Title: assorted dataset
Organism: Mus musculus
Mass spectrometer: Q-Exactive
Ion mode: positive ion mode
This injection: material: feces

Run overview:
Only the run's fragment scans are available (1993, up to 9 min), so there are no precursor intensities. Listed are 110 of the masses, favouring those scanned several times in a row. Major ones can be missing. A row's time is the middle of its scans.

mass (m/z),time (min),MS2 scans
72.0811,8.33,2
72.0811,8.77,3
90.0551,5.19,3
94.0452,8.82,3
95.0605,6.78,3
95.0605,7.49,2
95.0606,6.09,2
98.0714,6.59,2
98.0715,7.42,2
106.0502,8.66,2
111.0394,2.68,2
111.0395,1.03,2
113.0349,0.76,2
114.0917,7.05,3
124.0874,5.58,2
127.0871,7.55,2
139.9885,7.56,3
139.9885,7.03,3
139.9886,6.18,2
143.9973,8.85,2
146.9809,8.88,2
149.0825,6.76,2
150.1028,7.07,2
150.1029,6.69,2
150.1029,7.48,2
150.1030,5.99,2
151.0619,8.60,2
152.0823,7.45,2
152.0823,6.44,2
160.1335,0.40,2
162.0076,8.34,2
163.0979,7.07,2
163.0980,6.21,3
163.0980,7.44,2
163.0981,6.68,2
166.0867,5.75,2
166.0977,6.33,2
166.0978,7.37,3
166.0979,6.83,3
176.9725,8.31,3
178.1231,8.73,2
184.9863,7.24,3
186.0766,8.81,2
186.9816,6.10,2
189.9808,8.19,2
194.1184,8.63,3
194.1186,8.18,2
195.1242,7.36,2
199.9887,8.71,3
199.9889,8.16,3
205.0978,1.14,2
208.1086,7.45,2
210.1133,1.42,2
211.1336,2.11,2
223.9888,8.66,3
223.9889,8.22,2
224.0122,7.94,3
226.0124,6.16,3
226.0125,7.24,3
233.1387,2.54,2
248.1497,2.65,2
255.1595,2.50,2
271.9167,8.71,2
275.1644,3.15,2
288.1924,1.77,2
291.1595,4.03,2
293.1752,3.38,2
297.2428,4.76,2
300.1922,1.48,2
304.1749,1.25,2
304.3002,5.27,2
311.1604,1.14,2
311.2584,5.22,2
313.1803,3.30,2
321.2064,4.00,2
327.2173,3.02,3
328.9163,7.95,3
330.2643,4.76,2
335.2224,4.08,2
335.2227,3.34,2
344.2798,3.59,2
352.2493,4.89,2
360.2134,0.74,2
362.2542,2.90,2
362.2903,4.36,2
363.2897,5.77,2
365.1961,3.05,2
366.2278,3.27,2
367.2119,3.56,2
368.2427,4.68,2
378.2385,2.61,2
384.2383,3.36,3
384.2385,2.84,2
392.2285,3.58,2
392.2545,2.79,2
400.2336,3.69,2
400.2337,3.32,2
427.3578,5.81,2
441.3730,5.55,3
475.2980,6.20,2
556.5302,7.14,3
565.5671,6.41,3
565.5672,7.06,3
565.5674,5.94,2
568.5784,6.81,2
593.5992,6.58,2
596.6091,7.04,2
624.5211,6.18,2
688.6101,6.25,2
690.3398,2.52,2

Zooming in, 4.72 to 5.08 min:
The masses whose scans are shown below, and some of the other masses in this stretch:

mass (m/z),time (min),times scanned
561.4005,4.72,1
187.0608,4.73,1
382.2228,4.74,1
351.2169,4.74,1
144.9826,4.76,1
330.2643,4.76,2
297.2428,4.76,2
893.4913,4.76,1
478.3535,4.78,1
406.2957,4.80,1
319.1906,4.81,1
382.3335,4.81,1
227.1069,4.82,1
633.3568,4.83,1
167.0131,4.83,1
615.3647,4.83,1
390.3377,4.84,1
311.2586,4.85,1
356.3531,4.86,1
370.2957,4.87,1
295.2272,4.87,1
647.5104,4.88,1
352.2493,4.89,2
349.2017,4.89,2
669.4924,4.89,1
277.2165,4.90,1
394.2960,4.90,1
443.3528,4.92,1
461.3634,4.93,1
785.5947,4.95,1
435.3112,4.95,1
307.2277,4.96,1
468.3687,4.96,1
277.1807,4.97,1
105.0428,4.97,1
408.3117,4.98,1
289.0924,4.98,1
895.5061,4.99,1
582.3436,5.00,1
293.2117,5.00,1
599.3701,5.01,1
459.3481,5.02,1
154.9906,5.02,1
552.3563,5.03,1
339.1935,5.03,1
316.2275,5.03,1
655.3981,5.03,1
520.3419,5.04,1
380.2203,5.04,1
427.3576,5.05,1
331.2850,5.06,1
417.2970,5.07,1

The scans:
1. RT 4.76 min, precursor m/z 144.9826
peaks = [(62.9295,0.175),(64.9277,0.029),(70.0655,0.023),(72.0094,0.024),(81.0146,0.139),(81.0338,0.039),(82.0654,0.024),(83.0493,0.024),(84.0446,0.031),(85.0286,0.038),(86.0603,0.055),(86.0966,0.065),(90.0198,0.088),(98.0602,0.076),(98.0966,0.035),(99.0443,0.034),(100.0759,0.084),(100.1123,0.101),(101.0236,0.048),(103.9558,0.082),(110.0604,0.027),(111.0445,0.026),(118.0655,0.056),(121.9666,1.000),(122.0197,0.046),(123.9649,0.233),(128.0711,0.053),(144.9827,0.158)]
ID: Likely inorganic or metal-containing ion. This scan alone may not settle the call.

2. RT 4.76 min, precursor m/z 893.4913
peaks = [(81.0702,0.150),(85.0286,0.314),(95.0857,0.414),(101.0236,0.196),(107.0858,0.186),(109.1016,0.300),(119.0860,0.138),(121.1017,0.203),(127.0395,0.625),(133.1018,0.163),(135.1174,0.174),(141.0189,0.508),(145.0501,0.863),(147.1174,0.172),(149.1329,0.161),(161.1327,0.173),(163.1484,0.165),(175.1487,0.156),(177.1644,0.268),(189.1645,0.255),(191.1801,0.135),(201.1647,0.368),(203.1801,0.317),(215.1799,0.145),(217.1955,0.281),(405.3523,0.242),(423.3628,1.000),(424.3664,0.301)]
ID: Ion formula probably C47H73O16+.
Annotated peaks:
- 423.3628 C30H47O+
- 405.3523 C30H45+
- 217.1955 C16H25+
- 215.1799 C16H23+
- 203.1801 C15H23+
- 201.1647 C15H21+
- 191.1801 C14H23+
- 189.1645 C14H21+
- 177.1644 C13H21+
- 175.1487 C13H19+
- 163.1484 C12H19+
- 161.1327 C12H17+
- 149.1329 C11H17+
- 147.1174 C11H15+
- 145.0501 C6H9O4+
- 141.0189 C6H5O4+
- 135.1174 C10H15+
- 127.0395 C6H7O3+
- 119.0860 C9H11+
- 109.1016 C8H13+
- 107.0858 C8H11+
- 101.0236 C4H5O3+
- 95.0857 C7H11+
- 85.0286 C4H5O2+
- 81.0702 C6H9+

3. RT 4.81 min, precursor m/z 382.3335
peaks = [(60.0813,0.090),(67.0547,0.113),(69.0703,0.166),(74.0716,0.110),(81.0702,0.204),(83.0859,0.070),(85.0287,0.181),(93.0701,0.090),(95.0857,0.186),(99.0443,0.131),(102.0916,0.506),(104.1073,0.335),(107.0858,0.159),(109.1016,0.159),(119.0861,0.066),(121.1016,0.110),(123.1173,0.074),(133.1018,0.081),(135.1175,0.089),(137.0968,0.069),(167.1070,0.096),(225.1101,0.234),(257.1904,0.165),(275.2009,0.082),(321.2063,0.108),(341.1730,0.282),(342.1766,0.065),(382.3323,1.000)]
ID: By mass alone: 137.0968 C9H13O+, 135.1175 C10H15+, 123.1173 C9H15+, 119.0861 C9H11+, 109.1016 C8H13+, 107.0858 C8H11+, 104.1073 C5H14NO+, 102.0916 C5H12NO+, 99.0443 C5H7O2+, 95.0857 C7H11+, 93.0701 C7H9+, 85.0287 C4H5O2+, 83.0859 C6H11+, 81.0702 C6H9+, 74.0716 C2H8N3+, 69.0703 C5H9+, 67.0547 C5H7+, 60.0813 C3H10N+. Commonly read as 104.1073 (choline), 85.0287 (the acylcarnitine marker), though other structures fit. Formula: undetermined. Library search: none.

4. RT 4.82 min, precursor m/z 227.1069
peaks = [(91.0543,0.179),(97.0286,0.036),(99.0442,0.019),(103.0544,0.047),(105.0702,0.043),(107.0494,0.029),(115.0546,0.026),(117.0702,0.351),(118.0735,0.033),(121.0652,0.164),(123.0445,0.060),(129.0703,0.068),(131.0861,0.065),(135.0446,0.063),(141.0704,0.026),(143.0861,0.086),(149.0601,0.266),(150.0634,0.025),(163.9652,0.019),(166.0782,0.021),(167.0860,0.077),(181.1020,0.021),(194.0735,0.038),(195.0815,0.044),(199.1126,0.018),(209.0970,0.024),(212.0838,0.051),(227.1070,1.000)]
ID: Tentatively Pinosylvin methyl ether, COc1cc(O)cc(C=Cc2ccccc2)c1 (C15H14O2, [M+H]+).
Annotated peaks:
- 227.1070 precursor
- 212.0838 C14H12O2+•
- 209.0970 C15H13O+ (H2O lost)
- 199.1126 C14H15O+ (CO lost)
- 195.0815 C14H11O+ (CH4O lost)
- 194.0735 C14H10O+•
- 181.1020 C14H13+ (CH2O2 lost)
- 167.0860 C13H11+ (C2H4O2 lost)
- 149.0601 C9H9O2+ (C6H6 lost)
- 143.0861 C11H11+ (C4H4O2 lost)
- 141.0704 C11H9+ (C4H6O2 lost)
- 135.0446 C8H7O2+ (C7H8 lost)
- 131.0861 C10H11+ (C5H4O2 lost)
- 129.0703 C10H9+ (C5H6O2 lost)
- 123.0445 C7H7O2+ (C8H8 lost)
- 121.0652 C8H9O+ (C7H6O lost)
- 117.0702 C9H9+ (C6H6O2 lost)
- 115.0546 C9H7+ (C6H8O2 lost)
- 107.0494 C7H7O+ (C8H8O lost)
- 105.0702 C8H9+ (C7H6O2 lost)
- 103.0544 C8H7+ (C7H8O2 lost)
- 99.0442 C5H7O2+ (C10H8 lost)
- 97.0286 C5H5O2+ (C10H10 lost)
- 91.0543 C7H7+ (C8H8O2 lost)
Structure candidates for C15H14O2 [M+H]+, most likely first:
- 65% Pinosylvin methyl ether, COc1cc(O)cc(C=Cc2ccccc2)c1
- 4% C=C1C(OC)=CC(=O)C1C=Cc1ccccc1
- 3% 5-methoxy-2-[(E)-2-phenylethenyl]phenol, COc1ccc(C=Cc2ccccc2)c(O)c1
- 28% not listed

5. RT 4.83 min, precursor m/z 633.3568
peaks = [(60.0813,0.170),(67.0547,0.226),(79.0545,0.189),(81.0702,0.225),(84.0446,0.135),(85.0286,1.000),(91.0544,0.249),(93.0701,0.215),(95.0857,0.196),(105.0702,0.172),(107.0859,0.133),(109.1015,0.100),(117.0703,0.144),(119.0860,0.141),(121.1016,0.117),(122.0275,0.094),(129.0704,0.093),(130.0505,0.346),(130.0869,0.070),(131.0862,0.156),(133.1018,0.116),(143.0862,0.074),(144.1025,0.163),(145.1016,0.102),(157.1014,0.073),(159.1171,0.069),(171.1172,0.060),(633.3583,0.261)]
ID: By mass alone: 171.1172 C13H15+, 159.1171 C12H15+, 157.1014 C12H13+, 145.1016 C11H13+, 144.1025 C7H14NO2+, 143.0862 C11H11+, 131.0862 C10H11+, 130.0869 C6H12NO2+, 130.0505 C5H8NO3+, 129.0704 C10H9+, 119.0860 C9H11+, 117.0703 C9H9+, 109.1015 C8H13+, 107.0859 C8H11+, 105.0702 C8H9+, 95.0857 C7H11+, 93.0701 C7H9+, 91.0544 C7H7+, 85.0286 C4H5O2+, 84.0446 C4H6NO+, 81.0702 C6H9+, 79.0545 C6H7+, 67.0547 C5H7+, 60.0813 C3H10N+. Commonly read as 91.0544 (benzyl or tropylium), 85.0286 (the acylcarnitine marker), though other structures fit. Formula: undetermined. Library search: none.

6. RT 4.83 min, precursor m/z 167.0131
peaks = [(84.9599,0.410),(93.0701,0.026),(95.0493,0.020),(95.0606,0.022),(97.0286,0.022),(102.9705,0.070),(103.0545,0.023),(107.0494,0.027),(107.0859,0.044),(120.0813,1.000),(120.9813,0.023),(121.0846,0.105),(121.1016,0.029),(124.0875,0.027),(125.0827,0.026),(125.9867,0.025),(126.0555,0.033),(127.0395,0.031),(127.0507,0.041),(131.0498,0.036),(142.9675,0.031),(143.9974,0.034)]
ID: Reads as calcium adduct ion (CaC5H7N2O2+). This scan alone may not settle the call.

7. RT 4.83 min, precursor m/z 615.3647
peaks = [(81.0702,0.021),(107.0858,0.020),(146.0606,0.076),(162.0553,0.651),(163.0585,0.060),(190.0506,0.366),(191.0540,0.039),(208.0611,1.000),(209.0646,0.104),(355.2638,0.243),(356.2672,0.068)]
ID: Ion formula probably C34H51N2O8+.
Annotated peaks:
- 355.2638 C24H35O2+
- 208.0611 C10H10NO4+
- 190.0506 C10H8NO3+
- 162.0553 C9H8NO2+
- 146.0606 C9H8NO+

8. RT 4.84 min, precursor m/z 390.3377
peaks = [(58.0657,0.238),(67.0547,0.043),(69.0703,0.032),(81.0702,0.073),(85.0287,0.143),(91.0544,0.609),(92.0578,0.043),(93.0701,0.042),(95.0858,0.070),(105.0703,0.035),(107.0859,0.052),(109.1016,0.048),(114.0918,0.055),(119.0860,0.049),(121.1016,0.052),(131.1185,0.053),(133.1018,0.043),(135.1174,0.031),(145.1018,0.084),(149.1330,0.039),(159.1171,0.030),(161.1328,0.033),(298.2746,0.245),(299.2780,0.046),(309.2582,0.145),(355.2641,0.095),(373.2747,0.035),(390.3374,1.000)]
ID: Ion formula probably C25H44NO2+.
Annotated peaks:
- 390.3374 precursor
- 309.2582 C23H33+
- 298.2746 C18H36NO2+ (C7H8 lost)
- 161.1328 C12H17+
- 159.1171 C12H15+
- 149.1330 C11H17+
- 145.1018 C11H13+
- 135.1174 C10H15+
- 119.0860 C9H11+
- 114.0918 C6H12NO+
- 109.1016 C8H13+
- 107.0859 C8H11+
- 105.0703 C8H9+
- 95.0858 C7H11+
- 93.0701 C7H9+
- 91.0544 C7H7+
- 85.0287 C4H5O2+
- 81.0702 C6H9+
- 69.0703 C5H9+
- 67.0547 C5H7+
- 58.0657 C3H8N+

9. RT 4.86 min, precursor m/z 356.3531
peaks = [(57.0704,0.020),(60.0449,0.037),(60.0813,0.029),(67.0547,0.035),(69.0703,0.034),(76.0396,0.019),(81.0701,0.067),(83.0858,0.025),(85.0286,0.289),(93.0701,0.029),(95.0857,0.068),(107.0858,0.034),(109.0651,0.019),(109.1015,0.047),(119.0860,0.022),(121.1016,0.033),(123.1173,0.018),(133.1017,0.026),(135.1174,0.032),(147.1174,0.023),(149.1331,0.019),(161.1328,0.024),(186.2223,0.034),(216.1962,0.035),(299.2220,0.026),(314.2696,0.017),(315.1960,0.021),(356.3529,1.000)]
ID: Ranked ion formulas (unconfirmed): C22H46NO2+ 0.89. The first would be C22H45NO2 as [M+H]+. Under C22H46NO2+: fragment formulas: 216.1962 C12H26NO2+, 186.2223 C12H28N+, 161.1328 C12H17+, 149.1331 C11H17+, 147.1174 C11H15+, 135.1174 C10H15+, 123.1173 C9H15+, 119.0860 C9H11+, 109.1015 C8H13+, 109.0651 C7H9O+, 107.0858 C8H11+, 95.0857 C7H11+, 93.0701 C7H9+, 85.0286 C4H5O2+, 83.0858 C6H11+, 81.0701 C6H9+, 76.0396 C2H6NO2+, 69.0703 C5H9+, 67.0547 C5H7+, 60.0813 C3H10N+, 60.0449 C2H6NO+, 57.0704 C4H9+. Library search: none.

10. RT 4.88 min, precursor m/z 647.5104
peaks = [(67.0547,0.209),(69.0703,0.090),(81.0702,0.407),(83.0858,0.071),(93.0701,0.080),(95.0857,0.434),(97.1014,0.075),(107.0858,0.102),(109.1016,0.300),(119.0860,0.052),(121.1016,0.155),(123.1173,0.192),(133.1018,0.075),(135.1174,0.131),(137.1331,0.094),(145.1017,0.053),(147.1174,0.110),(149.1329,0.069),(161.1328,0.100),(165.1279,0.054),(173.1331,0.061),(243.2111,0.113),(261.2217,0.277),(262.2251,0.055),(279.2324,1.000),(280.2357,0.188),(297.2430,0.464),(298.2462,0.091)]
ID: Ion formula probably C36H71O9+. Another ion of the same compound would help confirm this.
Annotated peaks:
- 297.2430 C18H33O3+
- 279.2324 C18H31O2+
- 261.2217 C18H29O+
- 243.2111 C18H27+
- 173.1331 C13H17+
- 165.1279 C11H17O+
- 161.1328 C12H17+
- 149.1329 C11H17+
- 147.1174 C11H15+
- 145.1017 C11H13+
- 137.1331 C10H17+
- 135.1174 C10H15+
- 123.1173 C9H15+
- 119.0860 C9H11+
- 109.1016 C8H13+
- 107.0858 C8H11+
- 97.1014 C7H13+
- 95.0857 C7H11+
- 93.0701 C7H9+
- 83.0858 C6H11+
- 81.0702 C6H9+
- 69.0703 C5H9+
- 67.0547 C5H7+

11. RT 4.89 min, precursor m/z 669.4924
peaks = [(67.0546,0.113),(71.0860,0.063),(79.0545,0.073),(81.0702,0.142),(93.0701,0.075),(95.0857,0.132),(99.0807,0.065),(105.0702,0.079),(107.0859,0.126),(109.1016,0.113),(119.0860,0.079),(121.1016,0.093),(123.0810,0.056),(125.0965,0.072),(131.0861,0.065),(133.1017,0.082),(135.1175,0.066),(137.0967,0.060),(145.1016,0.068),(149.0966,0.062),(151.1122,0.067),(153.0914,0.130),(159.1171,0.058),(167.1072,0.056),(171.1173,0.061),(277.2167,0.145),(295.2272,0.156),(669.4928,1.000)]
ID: Likely formula C36H70O9 ([M+Na]+, ion C36H70NaO9+). Another ion of the same compound would help confirm this.
Annotated peaks:
- 669.4928 precursor
- 295.2272 C18H31O3+
- 277.2167 C18H29O2+
- 171.1173 C13H15+
- 167.1072 C10H15O2+
- 159.1171 C12H15+
- 153.0914 C9H13O2+
- 151.1122 C10H15O+
- 149.0966 C10H13O+
- 145.1016 C11H13+
- 137.0967 C9H13O+
- 135.1175 C10H15+
- 131.0861 C10H11+
- 125.0965 C8H13O+
- 123.0810 C8H11O+
- 119.0860 C9H11+
- 109.1016 C8H13+
- 107.0859 C8H11+
- 105.0702 C8H9+
- 99.0807 C6H11O+
- 95.0857 C7H11+
- 93.0701 C7H9+
- 81.0702 C6H9+
- 79.0545 C6H7+
- 71.0860 C5H11+
- 67.0546 C5H7+

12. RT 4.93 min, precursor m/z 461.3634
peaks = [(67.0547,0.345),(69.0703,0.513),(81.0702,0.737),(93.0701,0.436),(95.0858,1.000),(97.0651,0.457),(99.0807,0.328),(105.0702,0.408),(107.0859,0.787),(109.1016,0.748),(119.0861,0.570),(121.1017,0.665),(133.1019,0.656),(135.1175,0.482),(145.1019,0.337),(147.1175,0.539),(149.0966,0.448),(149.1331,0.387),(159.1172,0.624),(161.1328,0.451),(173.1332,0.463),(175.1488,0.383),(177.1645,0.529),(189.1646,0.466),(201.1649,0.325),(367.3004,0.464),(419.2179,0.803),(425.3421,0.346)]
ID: Likely formula C29H48O4 ([M+H]+, ion C29H49O4+).
Annotated peaks:
- 425.3421 C29H45O2+ (2 H2O lost)
- 367.3004 C26H39O+
- 201.1649 C15H21+
- 189.1646 C14H21+
- 177.1645 C13H21+
- 175.1488 C13H19+
- 173.1332 C13H17+
- 161.1328 C12H17+
- 159.1172 C12H15+
- 149.1331 C11H17+
- 149.0966 C10H13O+
- 147.1175 C11H15+
- 145.1019 C11H13+
- 135.1175 C10H15+
- 119.0861 C9H11+
- 109.1016 C8H13+
- 107.0859 C8H11+
- 105.0702 C8H9+
- 99.0807 C6H11O+
- 97.0651 C6H9O+
- 95.0858 C7H11+
- 93.0701 C7H9+
- 81.0702 C6H9+
- 69.0703 C5H9+
- 67.0547 C5H7+

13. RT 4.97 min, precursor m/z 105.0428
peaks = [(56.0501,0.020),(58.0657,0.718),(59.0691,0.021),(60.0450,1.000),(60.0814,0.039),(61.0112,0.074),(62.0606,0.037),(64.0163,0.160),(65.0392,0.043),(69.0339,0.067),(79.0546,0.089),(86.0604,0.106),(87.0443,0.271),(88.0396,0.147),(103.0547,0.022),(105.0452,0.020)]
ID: The ion is C4H6N2Na+. Another ion of the same compound would help confirm this. Much of the strong signal is not assigned to this ion.

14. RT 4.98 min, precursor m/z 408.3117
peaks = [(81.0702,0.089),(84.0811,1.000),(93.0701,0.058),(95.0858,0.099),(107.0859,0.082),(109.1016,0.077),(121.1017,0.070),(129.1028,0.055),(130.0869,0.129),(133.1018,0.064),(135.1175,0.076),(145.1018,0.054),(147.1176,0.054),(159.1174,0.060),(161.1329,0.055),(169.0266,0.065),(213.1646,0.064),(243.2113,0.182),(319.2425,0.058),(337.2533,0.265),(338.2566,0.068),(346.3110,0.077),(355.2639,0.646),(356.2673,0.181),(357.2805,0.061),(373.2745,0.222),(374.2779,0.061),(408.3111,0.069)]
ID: The ion is C24H42NO4+. Likely class: Steroids and steroid derivatives.
Annotated peaks:
- 408.3111 precursor
- 373.2745 C24H37O3+ (H2O + NH3 lost)
- 355.2639 C24H35O2+ (2 H2O + NH3 lost)
- 346.3110 C23H40NO+ (CH2O3 lost)
- 337.2533 C24H33O+
- 319.2425 C24H31+
- 243.2113 C18H27+ (C6H15NO4 lost)
- 213.1646 C16H21+
- 161.1329 C12H17+
- 159.1174 C12H15+
- 147.1176 C11H15+
- 145.1018 C11H13+
- 135.1175 C10H15+
- 109.1016 C8H13+
- 107.0859 C8H11+
- 95.0858 C7H11+
- 93.0701 C7H9+
- 81.0702 C6H9+

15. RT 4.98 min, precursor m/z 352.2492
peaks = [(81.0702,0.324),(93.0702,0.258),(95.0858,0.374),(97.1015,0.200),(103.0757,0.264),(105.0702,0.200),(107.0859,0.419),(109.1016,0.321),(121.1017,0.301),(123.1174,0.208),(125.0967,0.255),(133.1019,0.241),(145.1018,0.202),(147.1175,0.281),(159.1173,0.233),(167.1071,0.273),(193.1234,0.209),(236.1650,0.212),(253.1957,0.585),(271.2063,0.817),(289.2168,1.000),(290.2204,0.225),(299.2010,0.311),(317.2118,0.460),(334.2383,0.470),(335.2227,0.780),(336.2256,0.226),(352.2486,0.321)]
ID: The ion is C20H34NO4+.
Annotated peaks:
- 352.2486 precursor
- 335.2227 C20H31O4+ (NH3 lost)
- 334.2383 C20H32NO3+ (H2O lost)
- 317.2118 C20H29O3+ (H2O + NH3 lost)
- 299.2010 C20H27O2+ (2 H2O + NH3 lost)
- 289.2168 C19H29O2+ (CH5NO2 lost)
- 271.2063 C19H27O+
- 253.1957 C19H25+
- 236.1650 C14H22NO2+ (C6H12O2 lost)
- 193.1234 C12H17O2+ (C8H17NO2 lost)
- 167.1071 C10H15O2+ (C10H19NO2 lost)
- 159.1173 C12H15+ (C8H19NO4 lost)
- 147.1175 C11H15+
- 145.1018 C11H13+
- 125.0967 C8H13O+
- 123.1174 C9H15+
- 109.1016 C8H13+
- 107.0859 C8H11+
- 105.0702 C8H9+
- 103.0757 C5H11O2+
- 97.1015 C7H13+
- 95.0858 C7H11+
- 93.0702 C7H9+
- 81.0702 C6H9+

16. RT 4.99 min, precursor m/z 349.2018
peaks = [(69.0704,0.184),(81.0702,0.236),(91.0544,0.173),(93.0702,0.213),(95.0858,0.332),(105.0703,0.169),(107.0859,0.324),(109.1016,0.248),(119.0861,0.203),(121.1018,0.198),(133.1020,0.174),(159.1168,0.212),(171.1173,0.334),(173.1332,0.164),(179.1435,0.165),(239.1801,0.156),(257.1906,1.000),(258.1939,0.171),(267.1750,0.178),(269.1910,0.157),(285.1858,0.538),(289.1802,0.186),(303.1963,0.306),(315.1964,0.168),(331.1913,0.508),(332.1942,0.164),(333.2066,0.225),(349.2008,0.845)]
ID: The ion is C20H29O5+.
Annotated peaks:
- 349.2008 precursor
- 331.1913 C20H27O4+ (H2O lost)
- 303.1963 C19H27O3+ (CH2O2 lost)
- 289.1802 C18H25O3+ (C2H4O2 lost)
- 285.1858 C19H25O2+ (CH2O2 + H2O lost)
- 269.1910 C19H25O+ (CH4O4 lost)
- 267.1750 C19H23O+
- 257.1906 C18H25O+ (C2H4O4 lost)
- 239.1801 C18H23+ (C2H6O5 lost)
- 179.1435 C12H19O+ (C8H10O4 lost)
- 173.1332 C13H17+ (C7H12O5 lost)
- 171.1173 C13H15+ (C7H14O5 lost)
- 159.1168 C12H15+ (C8H14O5 lost)
- 119.0861 C9H11+
- 109.1016 C8H13+
- 107.0859 C8H11+
- 105.0703 C8H9+
- 95.0858 C7H11+
- 93.0702 C7H9+
- 91.0544 C7H7+
- 81.0702 C6H9+
- 69.0704 C5H9+

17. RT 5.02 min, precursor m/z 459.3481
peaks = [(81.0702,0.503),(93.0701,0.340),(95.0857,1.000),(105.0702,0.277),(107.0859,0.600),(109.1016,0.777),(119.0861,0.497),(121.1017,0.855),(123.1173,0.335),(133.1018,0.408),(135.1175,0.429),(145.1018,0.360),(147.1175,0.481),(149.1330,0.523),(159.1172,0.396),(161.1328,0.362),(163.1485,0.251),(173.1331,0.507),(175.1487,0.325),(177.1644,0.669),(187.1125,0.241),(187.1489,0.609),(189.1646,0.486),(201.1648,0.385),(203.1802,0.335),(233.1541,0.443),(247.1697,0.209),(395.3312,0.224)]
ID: Precursor loses CH2O2 + H2O to 395.3312. By mass alone: 173.1331 C13H17+, 163.1485 C12H19+, 161.1328 C12H17+, 159.1172 C12H15+, 149.1330 C11H17+, 147.1175 C11H15+, 145.1018 C11H13+, 135.1175 C10H15+, 123.1173 C9H15+, 119.0861 C9H11+, 109.1016 C8H13+, 107.0859 C8H11+, 105.0702 C8H9+, 95.0857 C7H11+, 93.0701 C7H9+, 81.0702 C6H9+. Formula: undetermined. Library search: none.

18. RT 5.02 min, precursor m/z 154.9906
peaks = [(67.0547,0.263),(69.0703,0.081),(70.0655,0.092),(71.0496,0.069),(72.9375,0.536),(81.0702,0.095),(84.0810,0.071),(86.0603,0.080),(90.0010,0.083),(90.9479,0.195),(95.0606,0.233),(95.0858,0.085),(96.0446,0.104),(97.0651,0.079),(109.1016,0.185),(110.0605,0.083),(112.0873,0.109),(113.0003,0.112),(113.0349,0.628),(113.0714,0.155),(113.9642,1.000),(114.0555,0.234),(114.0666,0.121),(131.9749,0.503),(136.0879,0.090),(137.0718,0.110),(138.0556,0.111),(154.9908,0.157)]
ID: Reads as iron adduct ion (FeC4H7N2O+).

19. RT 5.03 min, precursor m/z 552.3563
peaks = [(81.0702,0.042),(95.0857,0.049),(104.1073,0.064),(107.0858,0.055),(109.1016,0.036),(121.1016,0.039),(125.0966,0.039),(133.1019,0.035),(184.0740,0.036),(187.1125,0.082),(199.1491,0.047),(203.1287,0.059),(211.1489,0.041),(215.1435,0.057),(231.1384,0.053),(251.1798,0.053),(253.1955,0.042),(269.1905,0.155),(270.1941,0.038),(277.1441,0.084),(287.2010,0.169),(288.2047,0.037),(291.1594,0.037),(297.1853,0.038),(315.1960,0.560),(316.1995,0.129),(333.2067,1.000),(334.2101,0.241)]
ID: By mass alone: 107.0858 C8H11+, 104.1073 C5H14NO+. Formula: undetermined. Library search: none.

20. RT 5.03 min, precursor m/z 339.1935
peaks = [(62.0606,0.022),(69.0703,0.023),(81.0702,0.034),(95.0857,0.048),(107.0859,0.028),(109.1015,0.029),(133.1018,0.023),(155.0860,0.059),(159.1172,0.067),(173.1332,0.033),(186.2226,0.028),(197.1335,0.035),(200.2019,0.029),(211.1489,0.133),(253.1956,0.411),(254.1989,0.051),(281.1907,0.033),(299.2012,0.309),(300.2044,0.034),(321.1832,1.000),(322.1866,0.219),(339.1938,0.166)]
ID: Likely formula C20H28O3 ([M+Na]+, ion C20H28NaO3+).
Annotated peaks:
- 339.1938 precursor
- 321.1832 C20H26NaO2+ (H2O lost)
- 299.2012 C20H27O2+ (HNaO lost)
- 253.1956 C19H25+ (CH3NaO3 lost)
- 211.1489 C16H19+ (C4H9NaO3 lost)
- 159.1172 C12H15+ (C8H13NaO3 lost)
- 155.0860 C12H11+ (C8H17NaO3 lost)
- 95.0857 C7H11+
Structure candidates for C20H28O3 [M+Na]+, most likely first:
- 22% CC(C)(O)c1ccc2c(c1)CCC1C(C)(C(=O)O)CCCC21C
- 10% CC(C)c1ccc2c(c1)C(O)CC1C(C)(C(=O)O)CCCC21C
- 68% not listed

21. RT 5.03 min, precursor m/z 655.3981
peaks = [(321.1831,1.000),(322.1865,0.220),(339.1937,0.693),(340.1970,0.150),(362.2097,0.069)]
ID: Appears at about the same time as scan 20, and together they fit one molecule, C20H28O3, as [M+Na]+ there and [2M+Na]+ here. That would make the ion C40H56NaO6+.
Annotated peaks:
- 339.1937 C20H28NaO3+
- 321.1831 C20H26NaO2+

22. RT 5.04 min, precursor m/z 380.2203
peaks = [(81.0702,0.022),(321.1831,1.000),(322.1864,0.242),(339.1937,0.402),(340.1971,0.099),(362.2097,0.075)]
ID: Ranked ion formulas (unconfirmed): C17H35NO6P+ 0.60. The first would be C17H34NO6P as [M+H]+. Under C17H35NO6P+: fragment formulas: 362.2097 C17H33NO5P+, 339.1937 C15H32O6P+, 321.1831 C15H30O5P+. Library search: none.

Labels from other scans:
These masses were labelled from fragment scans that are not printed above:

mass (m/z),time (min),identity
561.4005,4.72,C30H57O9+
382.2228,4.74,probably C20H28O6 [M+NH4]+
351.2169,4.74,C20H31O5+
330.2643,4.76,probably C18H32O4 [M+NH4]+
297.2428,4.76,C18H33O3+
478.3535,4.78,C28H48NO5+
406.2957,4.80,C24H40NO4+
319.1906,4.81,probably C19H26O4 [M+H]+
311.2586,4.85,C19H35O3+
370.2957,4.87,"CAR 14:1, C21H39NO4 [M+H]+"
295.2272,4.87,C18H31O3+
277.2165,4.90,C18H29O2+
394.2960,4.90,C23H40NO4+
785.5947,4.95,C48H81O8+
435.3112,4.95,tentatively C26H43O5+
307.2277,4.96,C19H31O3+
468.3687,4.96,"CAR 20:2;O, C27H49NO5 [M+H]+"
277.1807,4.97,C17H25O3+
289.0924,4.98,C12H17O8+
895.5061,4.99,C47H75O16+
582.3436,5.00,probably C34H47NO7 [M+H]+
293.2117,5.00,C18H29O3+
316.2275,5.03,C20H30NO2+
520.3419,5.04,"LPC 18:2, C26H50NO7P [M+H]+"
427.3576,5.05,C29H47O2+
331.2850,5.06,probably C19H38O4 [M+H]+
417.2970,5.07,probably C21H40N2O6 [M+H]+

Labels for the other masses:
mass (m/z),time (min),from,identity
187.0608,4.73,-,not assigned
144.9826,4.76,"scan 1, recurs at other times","probably an inorganic or metal-containing ion (perhaps background, or a peak's tail)"
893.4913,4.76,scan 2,tentatively C47H73O16+
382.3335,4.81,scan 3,not assigned
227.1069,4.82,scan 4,"tentatively Pinosylvin methyl ether, C15H14O2 [M+H]+"
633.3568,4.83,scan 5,not assigned
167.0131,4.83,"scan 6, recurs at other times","probably a calcium adduct ion (perhaps background, or a peak's tail)"
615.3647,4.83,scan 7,tentatively C34H51N2O8+
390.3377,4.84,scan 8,tentatively C25H44NO2+
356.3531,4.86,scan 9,not assigned
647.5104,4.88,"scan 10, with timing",probably [M+H]+ of the molecule that gives 669.4924 (C36H70O9)
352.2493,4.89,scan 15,C20H34NO4+
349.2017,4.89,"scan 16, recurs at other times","C20H29O5+ (perhaps background, or a peak's tail)"
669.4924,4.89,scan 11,probably C36H70O9 [M+Na]+
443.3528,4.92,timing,probably [M+H-H2O]+ of the molecule that gives 461.3634 (C29H48O4)
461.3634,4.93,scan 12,probably C29H48O4 [M+H]+
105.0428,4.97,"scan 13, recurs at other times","probably C4H6N2Na+ (the spectrum may be mixed) (perhaps background, or a peak's tail)"
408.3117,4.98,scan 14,C24H42NO4+
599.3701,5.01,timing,probably [M+NH4]+ of the molecule that gives 582.3436 (C34H47NO7)
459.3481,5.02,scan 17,not assigned
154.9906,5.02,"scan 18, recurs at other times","probably an iron adduct ion (perhaps background, or a peak's tail)"
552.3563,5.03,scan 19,not assigned
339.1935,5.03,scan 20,probably C20H28O3 [M+Na]+
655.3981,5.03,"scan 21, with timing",probably [2M+Na]+ of the molecule that gives 339.1935 (C20H28O3)
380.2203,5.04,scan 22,not assigned

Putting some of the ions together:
- At 4.89 min, 2 masses probably come from one molecule, C36H70O9: 669.4924 [M+Na]+ and 647.5104 [M+H]+.
- At 4.93 min, 2 masses probably come from one molecule, C29H48O4: 461.3634 [M+H]+ and 443.3528 [M+H-H2O]+.
- At 5.00 min, 2 masses probably come from one molecule, C34H47NO7: 582.3436 [M+H]+ and 599.3701 [M+NH4]+.
- At 5.03 min, 2 masses probably come from one molecule, C20H28O3: 339.1935 [M+Na]+ and 655.3981 [2M+Na]+.